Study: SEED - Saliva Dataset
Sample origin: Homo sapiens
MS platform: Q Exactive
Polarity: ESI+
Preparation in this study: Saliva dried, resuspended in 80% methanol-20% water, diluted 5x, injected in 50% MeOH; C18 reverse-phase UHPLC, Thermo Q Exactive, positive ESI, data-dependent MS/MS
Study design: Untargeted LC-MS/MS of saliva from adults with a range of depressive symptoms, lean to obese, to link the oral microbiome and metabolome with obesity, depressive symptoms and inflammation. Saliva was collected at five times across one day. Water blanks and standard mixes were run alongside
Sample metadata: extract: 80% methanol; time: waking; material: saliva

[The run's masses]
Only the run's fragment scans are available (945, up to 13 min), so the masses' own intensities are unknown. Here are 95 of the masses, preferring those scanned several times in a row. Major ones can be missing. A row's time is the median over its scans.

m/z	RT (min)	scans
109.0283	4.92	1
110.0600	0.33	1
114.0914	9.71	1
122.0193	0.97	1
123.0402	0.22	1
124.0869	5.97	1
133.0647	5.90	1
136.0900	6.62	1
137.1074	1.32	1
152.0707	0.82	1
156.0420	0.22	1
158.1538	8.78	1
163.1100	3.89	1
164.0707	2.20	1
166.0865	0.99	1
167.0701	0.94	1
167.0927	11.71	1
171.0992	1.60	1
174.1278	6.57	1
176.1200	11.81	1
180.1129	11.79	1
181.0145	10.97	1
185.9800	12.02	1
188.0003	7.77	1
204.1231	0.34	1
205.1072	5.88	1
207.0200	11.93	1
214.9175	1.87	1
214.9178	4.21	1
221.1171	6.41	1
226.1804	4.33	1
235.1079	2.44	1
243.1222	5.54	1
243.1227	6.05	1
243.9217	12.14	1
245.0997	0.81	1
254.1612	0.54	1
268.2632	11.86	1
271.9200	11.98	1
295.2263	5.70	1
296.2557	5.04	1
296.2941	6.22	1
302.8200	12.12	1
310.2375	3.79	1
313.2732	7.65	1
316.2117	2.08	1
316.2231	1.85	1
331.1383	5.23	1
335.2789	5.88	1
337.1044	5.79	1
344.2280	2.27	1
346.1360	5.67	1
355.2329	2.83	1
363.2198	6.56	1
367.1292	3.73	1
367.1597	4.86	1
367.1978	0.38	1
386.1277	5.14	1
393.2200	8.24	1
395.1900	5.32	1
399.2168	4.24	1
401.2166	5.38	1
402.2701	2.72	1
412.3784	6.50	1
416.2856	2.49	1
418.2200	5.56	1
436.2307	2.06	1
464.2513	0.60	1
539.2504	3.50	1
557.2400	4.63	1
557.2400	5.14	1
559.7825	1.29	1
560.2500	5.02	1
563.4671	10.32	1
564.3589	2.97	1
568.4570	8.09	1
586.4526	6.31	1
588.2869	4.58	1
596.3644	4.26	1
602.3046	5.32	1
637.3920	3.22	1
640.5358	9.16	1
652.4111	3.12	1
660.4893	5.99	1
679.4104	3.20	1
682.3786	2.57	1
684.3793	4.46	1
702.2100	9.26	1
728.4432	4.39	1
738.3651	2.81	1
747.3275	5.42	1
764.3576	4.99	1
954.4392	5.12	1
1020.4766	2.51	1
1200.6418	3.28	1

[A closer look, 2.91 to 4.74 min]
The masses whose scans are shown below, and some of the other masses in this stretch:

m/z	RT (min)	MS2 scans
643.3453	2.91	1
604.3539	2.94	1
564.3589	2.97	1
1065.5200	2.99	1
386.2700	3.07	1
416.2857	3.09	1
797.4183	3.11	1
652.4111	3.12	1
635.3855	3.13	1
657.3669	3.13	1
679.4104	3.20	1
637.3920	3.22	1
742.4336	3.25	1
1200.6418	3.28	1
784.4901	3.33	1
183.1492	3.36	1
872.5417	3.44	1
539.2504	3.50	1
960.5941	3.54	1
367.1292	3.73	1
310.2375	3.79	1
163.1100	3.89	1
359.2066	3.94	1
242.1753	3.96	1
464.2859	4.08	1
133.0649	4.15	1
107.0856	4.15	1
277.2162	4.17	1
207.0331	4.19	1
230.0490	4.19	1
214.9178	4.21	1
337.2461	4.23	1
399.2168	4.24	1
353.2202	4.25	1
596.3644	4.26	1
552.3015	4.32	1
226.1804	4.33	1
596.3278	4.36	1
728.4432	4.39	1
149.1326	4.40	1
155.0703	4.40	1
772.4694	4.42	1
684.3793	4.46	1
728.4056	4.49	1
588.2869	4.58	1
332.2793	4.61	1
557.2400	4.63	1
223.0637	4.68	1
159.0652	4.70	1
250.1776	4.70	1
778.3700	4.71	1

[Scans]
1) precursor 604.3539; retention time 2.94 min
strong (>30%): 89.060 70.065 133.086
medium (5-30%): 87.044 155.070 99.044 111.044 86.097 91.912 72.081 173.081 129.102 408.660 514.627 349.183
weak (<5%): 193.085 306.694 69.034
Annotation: The ion is C26H54NO14+.
Fragment ions:
- 69.034 C4H5O+
- 87.044 C4H7O2+
- 89.060 C4H9O2+
- 99.044 C5H7O2+
- 111.044 C6H7O2+
- 133.086 C6H13O3+
- 155.070 C8H11O3+
- 173.081 C8H13O4+
- 193.085 C11H13O3+

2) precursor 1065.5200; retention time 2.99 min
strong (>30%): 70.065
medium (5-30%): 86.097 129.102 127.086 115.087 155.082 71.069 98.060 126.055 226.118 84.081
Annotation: Low-mass fragments fit 155.082 C7H11N2O2+, 129.102 C6H13N2O+, 127.086 C6H11N2O+, 126.055 C6H8NO2+, 115.087 C5H11N2O+, 98.060 C5H8NO+, 86.097 C5H12N+, 84.081 C5H10N+, 70.065 C4H8N+. Commonly read as 86.097 (leucine or isoleucine immonium), 70.065 (proline immonium), though other structures fit. No formula scored well. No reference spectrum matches.

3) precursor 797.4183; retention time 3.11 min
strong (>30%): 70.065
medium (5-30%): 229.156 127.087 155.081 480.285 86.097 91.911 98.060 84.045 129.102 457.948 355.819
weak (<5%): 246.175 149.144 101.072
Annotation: Likely formula C39H56N8O10 ([M+H]+, ion C39H57N8O10+). Class: Polypeptides.
Fragment ions:
- 70.065 C4H8N+
- 84.045 C4H6NO+
- 86.097 C5H12N+
- 98.060 C5H8NO+
- 101.072 C4H9N2O+
- 127.087 C6H11N2O+
- 129.102 C6H13N2O+
- 155.081 C7H11N2O2+
- 229.156 C11H21N2O3+
- 480.285 C28H38N3O4+

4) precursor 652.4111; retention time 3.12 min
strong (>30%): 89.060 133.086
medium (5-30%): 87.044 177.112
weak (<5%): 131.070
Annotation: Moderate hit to HO-PEG14-OH, C(COCCOCCOCCOCCOCCOCCOCCOCCOCCOCCO)OCCOCCOCCO; C28H58O15 as [M+NH4]+. The formula is firmer than the structure.
Fragment ions:
- 87.044 C4H7O2+
- 89.060 C4H9O2+
- 131.070 C6H11O3+
- 133.086 C6H13O3+
- 177.112 C8H17O4+

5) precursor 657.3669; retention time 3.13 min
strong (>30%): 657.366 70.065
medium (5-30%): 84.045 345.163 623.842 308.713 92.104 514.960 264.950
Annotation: Elutes with scan 4, and the two masses fit one molecule, C28H58O15, as [M+NH4]+ there and [M+Na]+ here. Without that clue: Low-mass fragments fit 84.045 C4H6NO+, 70.065 C4H8N+. Commonly read as 70.065 (proline immonium), though other structures fit. No formula scored well. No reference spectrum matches.

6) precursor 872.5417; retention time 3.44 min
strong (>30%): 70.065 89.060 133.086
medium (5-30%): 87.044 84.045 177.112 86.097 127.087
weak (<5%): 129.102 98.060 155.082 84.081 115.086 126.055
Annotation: Ion formula probably C38H82NO20+. Class: Organooxygen compounds.
Fragment ions:
- 87.044 C4H7O2+
- 89.060 C4H9O2+
- 133.086 C6H13O3+
- 177.112 C8H17O4+

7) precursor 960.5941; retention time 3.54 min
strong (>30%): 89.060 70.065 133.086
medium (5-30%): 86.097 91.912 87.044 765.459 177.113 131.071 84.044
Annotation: The ion is C42H90NO22+.
Fragment ions:
- 87.044 C4H7O2+
- 89.060 C4H9O2+
- 131.071 C6H11O3+
- 133.086 C6H13O3+
- 177.113 C8H17O4+

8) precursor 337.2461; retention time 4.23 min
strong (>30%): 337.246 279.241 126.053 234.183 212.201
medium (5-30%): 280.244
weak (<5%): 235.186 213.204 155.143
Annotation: [M+Na]+ of C17H34N2O3, probably 2-[3-(decanoylamino)propyl-dimethylazaniumyl]acetate, CCCCCCCCCC(=O)NCCC[N+](C)(C)CC(=O)[O-].
Ranked candidates for C17H34N2O3 [M+Na]+:
- 2-[3-(decanoylamino)propyl-dimethylazaniumyl]acetate, CCCCCCCCCC(=O)NCCC[N+](C)(C)CC(=O)[O-] (72%)
- none of these (28%)
Fragment ions:
- 126.053 C4H9NNaO2+
- 155.143 C10H19O+ from *C(=O)CCCCCCCCC
- 212.201 C13H26NO+ from *CCCNC(=O)CCCCCCCCC
- 234.183 C13H25NNaO+ loss of C4H9NO2
- 279.241 C15H32N2NaO+ from *[N+](C)(C)CCCNC(=O)CCCCCCCCC
- 337.246 precursor

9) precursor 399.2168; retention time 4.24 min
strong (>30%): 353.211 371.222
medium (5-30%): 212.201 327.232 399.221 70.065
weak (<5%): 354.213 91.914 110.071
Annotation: The ion is C24H31O5+.
Fragment ions:
- 327.232 C22H31O2+ loss of C2O3
- 353.211 C23H29O3+ loss of CH2O2
- 371.222 C23H31O4+ loss of CO
- 399.221 precursor

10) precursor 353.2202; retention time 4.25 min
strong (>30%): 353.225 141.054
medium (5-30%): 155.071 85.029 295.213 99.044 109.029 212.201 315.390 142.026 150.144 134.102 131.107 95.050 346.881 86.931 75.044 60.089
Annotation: Elutes with scan 8, and together they fit one molecule, C17H34N2O3, as [M+Na]+ there and [M+K]+ here. Going by this scan only: Losses from the precursor: C2H8NO4P to 212.201. Low-mass fragments fit 141.054 C7H9O3+, 131.107 C7H15O2+, 109.029 C6H5O2+, 99.044 C5H7O2+, 95.050 C6H7O+, 85.029 C4H5O2+, 75.044 C3H7O2+. No formula scored well. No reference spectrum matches.

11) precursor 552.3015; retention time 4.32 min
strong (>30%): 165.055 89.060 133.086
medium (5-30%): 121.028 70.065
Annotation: Likely formula C25H42O12 ([M+NH4]+, ion C25H46NO12+). Class: Benzene and substituted derivatives.
Ranked candidates for C25H42O12 [M+NH4]+:
- O=C(OCCOCCOCCOCCOCCOCCOCCOCCOCCO)c1ccccc1O (in silico) (15%)
- O=C(OCCOCCOCCOCCOCCOCCOCCOCCOCCO)c1ccc(O)cc1 (10%)
- none of these (75%)
Fragment ions:
- 89.060 C4H9O2+
- 121.028 C7H5O2+
- 133.086 C6H13O3+
- 165.055 C9H9O3+

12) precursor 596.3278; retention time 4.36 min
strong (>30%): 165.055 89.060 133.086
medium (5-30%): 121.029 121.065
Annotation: Likely formula C27H46O13 ([M+NH4]+, ion C27H50NO13+). Class: Benzene and substituted derivatives.
Fragment ions:
- 89.060 C4H9O2+
- 121.029 C7H5O2+
- 121.065 C8H9O+
- 133.086 C6H13O3+
- 165.055 C9H9O3+

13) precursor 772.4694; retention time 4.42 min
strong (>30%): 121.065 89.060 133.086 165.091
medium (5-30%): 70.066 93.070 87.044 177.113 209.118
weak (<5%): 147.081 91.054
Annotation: The ion is C36H70NO16+. Class: Phenol ethers.
Fragment ions:
- 87.044 C4H7O2+
- 89.060 C4H9O2+
- 91.054 C7H7+
- 93.070 C7H9+
- 121.065 C8H9O+
- 133.086 C6H13O3+
- 147.081 C10H11O+
- 165.091 C10H13O2+
- 177.113 C8H17O4+
- 209.118 C12H17O3+

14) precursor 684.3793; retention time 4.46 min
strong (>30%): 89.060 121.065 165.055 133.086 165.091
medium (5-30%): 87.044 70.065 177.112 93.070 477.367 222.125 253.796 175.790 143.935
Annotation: Low-mass fragments fit 133.086 C6H13O3+, 121.065 C8H9O+, 93.070 C7H9+, 89.060 C4H9O2+, 87.044 C4H7O2+, 70.065 C4H8N+. Commonly read as 133.086 (polyethylene glycol unit), 89.060 (polyethylene glycol unit), though other structures fit. No formula scored well. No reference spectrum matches.

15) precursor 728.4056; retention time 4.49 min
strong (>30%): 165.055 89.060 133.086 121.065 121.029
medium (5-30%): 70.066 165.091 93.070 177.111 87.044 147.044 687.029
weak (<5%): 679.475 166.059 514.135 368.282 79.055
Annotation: Likely formula C33H58O16 ([M+NH4]+, ion C33H62NO16+). Class: Benzene and substituted derivatives.
Fragment ions:
- 79.055 C6H7+
- 87.044 C4H7O2+
- 89.060 C4H9O2+
- 93.070 C7H9+
- 121.029 C7H5O2+
- 121.065 C8H9O+
- 133.086 C6H13O3+
- 147.044 C9H7O2+
- 165.055 C9H9O3+
- 165.091 C10H13O2+
- 177.111 C8H17O4+

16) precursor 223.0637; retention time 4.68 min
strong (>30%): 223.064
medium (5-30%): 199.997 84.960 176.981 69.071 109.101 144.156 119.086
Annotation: Likely inorganic or metal-containing ion. This scan alone may not settle the call.

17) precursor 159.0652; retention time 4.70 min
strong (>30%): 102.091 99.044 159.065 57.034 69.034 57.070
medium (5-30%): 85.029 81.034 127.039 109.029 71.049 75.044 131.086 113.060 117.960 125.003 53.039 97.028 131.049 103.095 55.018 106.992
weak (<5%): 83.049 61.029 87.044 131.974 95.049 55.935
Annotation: Likely formula C7H10O4 ([M+H]+, ion C7H11O4+).
Fragment ions:
- 53.039 C4H5+ loss of C3H6O4
- 55.018 C3H3O+ loss of C4H8O3
- 57.034 C3H5O+ loss of C4H6O3
- 57.070 C4H9+ loss of C3H2O4
- 61.029 C2H5O2+ loss of C5H6O2
- 69.034 C4H5O+ loss of C3H6O3
- 71.049 C4H7O+ loss of C3H4O3
- 75.044 C3H7O2+ loss of C4H4O2
- 81.034 C5H5O+ loss of C2H6O3
- 83.049 C5H7O+ loss of C2H4O3
- 85.029 C4H5O2+ loss of C3H6O2
- 87.044 C4H7O2+ loss of C3H4O2
- 95.049 C6H7O+ loss of CH2O2 + H2O
- 97.028 C5H5O2+ loss of C2H6O2
- 99.044 C5H7O2+ loss of C2H4O2
- 109.029 C6H5O2+
- 113.060 C6H9O2+ loss of CH2O2
- 127.039 C6H7O3+ loss of CH4O
- 159.065 precursor

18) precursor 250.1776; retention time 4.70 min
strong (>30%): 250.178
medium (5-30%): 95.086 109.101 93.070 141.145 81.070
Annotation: The ion is C13H25NNaO2+. Another ion of the same compound would help confirm this.
Fragment ions:
- 81.070 C6H9+ loss of C7H16NNaO2
- 93.070 C7H9+
- 95.086 C7H11+ loss of C6H14NNaO2
- 109.101 C8H13+ loss of C5H12NNaO2
- 250.178 precursor

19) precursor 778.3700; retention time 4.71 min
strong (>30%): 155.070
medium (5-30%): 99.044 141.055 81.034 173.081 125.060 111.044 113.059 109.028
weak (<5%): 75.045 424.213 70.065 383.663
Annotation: Ion formula probably C32H60NO20+.
Fragment ions:
- 75.045 C3H7O2+
- 81.034 C5H5O+
- 99.044 C5H7O2+
- 109.028 C6H5O2+
- 111.044 C6H7O2+
- 113.059 C6H9O2+
- 125.060 C7H9O2+
- 141.055 C7H9O3+
- 155.070 C8H11O3+
- 173.081 C8H13O4+
- 424.213 C25H30NO5+

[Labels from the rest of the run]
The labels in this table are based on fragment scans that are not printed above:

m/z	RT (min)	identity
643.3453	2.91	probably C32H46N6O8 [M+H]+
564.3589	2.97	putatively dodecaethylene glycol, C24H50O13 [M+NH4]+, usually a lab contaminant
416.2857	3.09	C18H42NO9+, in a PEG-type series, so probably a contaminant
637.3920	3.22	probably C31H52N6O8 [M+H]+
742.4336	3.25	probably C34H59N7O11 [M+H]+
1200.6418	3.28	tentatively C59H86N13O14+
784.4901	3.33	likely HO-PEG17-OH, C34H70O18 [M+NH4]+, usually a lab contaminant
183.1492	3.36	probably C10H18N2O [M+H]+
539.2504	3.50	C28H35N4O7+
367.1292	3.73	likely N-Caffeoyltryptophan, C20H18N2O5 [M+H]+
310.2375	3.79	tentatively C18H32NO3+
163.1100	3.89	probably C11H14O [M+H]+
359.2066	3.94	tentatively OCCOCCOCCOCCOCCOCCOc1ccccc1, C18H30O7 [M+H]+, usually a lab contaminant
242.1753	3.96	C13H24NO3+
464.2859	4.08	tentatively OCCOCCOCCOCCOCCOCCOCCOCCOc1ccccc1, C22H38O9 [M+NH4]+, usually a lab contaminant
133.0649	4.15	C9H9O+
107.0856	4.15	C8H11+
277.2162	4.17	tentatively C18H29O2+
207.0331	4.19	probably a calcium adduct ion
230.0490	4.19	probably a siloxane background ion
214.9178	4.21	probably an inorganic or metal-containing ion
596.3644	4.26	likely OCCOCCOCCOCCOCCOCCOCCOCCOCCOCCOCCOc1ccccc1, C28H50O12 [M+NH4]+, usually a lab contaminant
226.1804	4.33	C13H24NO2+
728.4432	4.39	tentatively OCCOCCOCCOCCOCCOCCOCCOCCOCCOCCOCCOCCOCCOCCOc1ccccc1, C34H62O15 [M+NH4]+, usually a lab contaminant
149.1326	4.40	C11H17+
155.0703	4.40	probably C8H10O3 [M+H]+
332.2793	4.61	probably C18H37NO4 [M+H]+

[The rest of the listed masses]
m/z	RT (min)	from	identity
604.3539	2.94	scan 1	C26H54NO14+
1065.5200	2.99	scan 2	unknown
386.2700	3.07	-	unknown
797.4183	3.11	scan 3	probably C39H56N8O10 [M+H]+
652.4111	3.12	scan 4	tentatively HO-PEG14-OH or an isomer, C28H58O15 [M+NH4]+, usually a lab contaminant
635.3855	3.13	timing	probably [M+H]+ of the molecule that gives 652.4111 (tentatively HO-PEG14-OH or an isomer), usually a lab contaminant
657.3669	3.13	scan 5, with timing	probably [M+Na]+ of the molecule that gives 652.4111 (tentatively HO-PEG14-OH or an isomer), usually a lab contaminant
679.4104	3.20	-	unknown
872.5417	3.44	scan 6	tentatively C38H82NO20+
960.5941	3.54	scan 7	C42H90NO22+
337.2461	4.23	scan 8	likely 2-[3-(decanoylamino)propyl-dimethylazaniumyl]acetate, C17H34N2O3 [M+Na]+, usually a lab contaminant
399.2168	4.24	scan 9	C24H31O5+
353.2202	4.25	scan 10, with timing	probably [M+K]+ of the molecule that gives 337.2461 (C17H34N2O3), usually a lab contaminant
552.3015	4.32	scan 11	probably C25H42O12 [M+NH4]+
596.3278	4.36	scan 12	probably C27H46O13 [M+NH4]+
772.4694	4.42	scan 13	C36H70NO16+, in a PEG-type series, so probably a contaminant
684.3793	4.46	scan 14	unknown
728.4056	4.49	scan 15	probably C33H58O16 [M+NH4]+
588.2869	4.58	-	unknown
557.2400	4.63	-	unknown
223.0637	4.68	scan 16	probably an inorganic or metal-containing ion
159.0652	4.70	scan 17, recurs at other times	probably C7H10O4 [M+H]+ (perhaps background, or a peak's tail)
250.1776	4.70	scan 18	probably C13H25NNaO2+
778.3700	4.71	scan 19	tentatively C32H60NO20+

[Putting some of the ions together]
- At 3.12 min, 3 masses probably come from one molecule, tentatively HO-PEG14-OH or an isomer (C28H58O15), usually a lab contaminant: 652.4111 [M+NH4]+, 635.3855 [M+H]+ and 657.3669 [M+Na]+.
- At 4.23 min, 2 masses probably come from one molecule, likely 2-[3-(decanoylamino)propyl-dimethylazaniumyl]acetate (C17H34N2O3), usually a lab contaminant: 337.2461 [M+Na]+ and 353.2202 [M+K]+.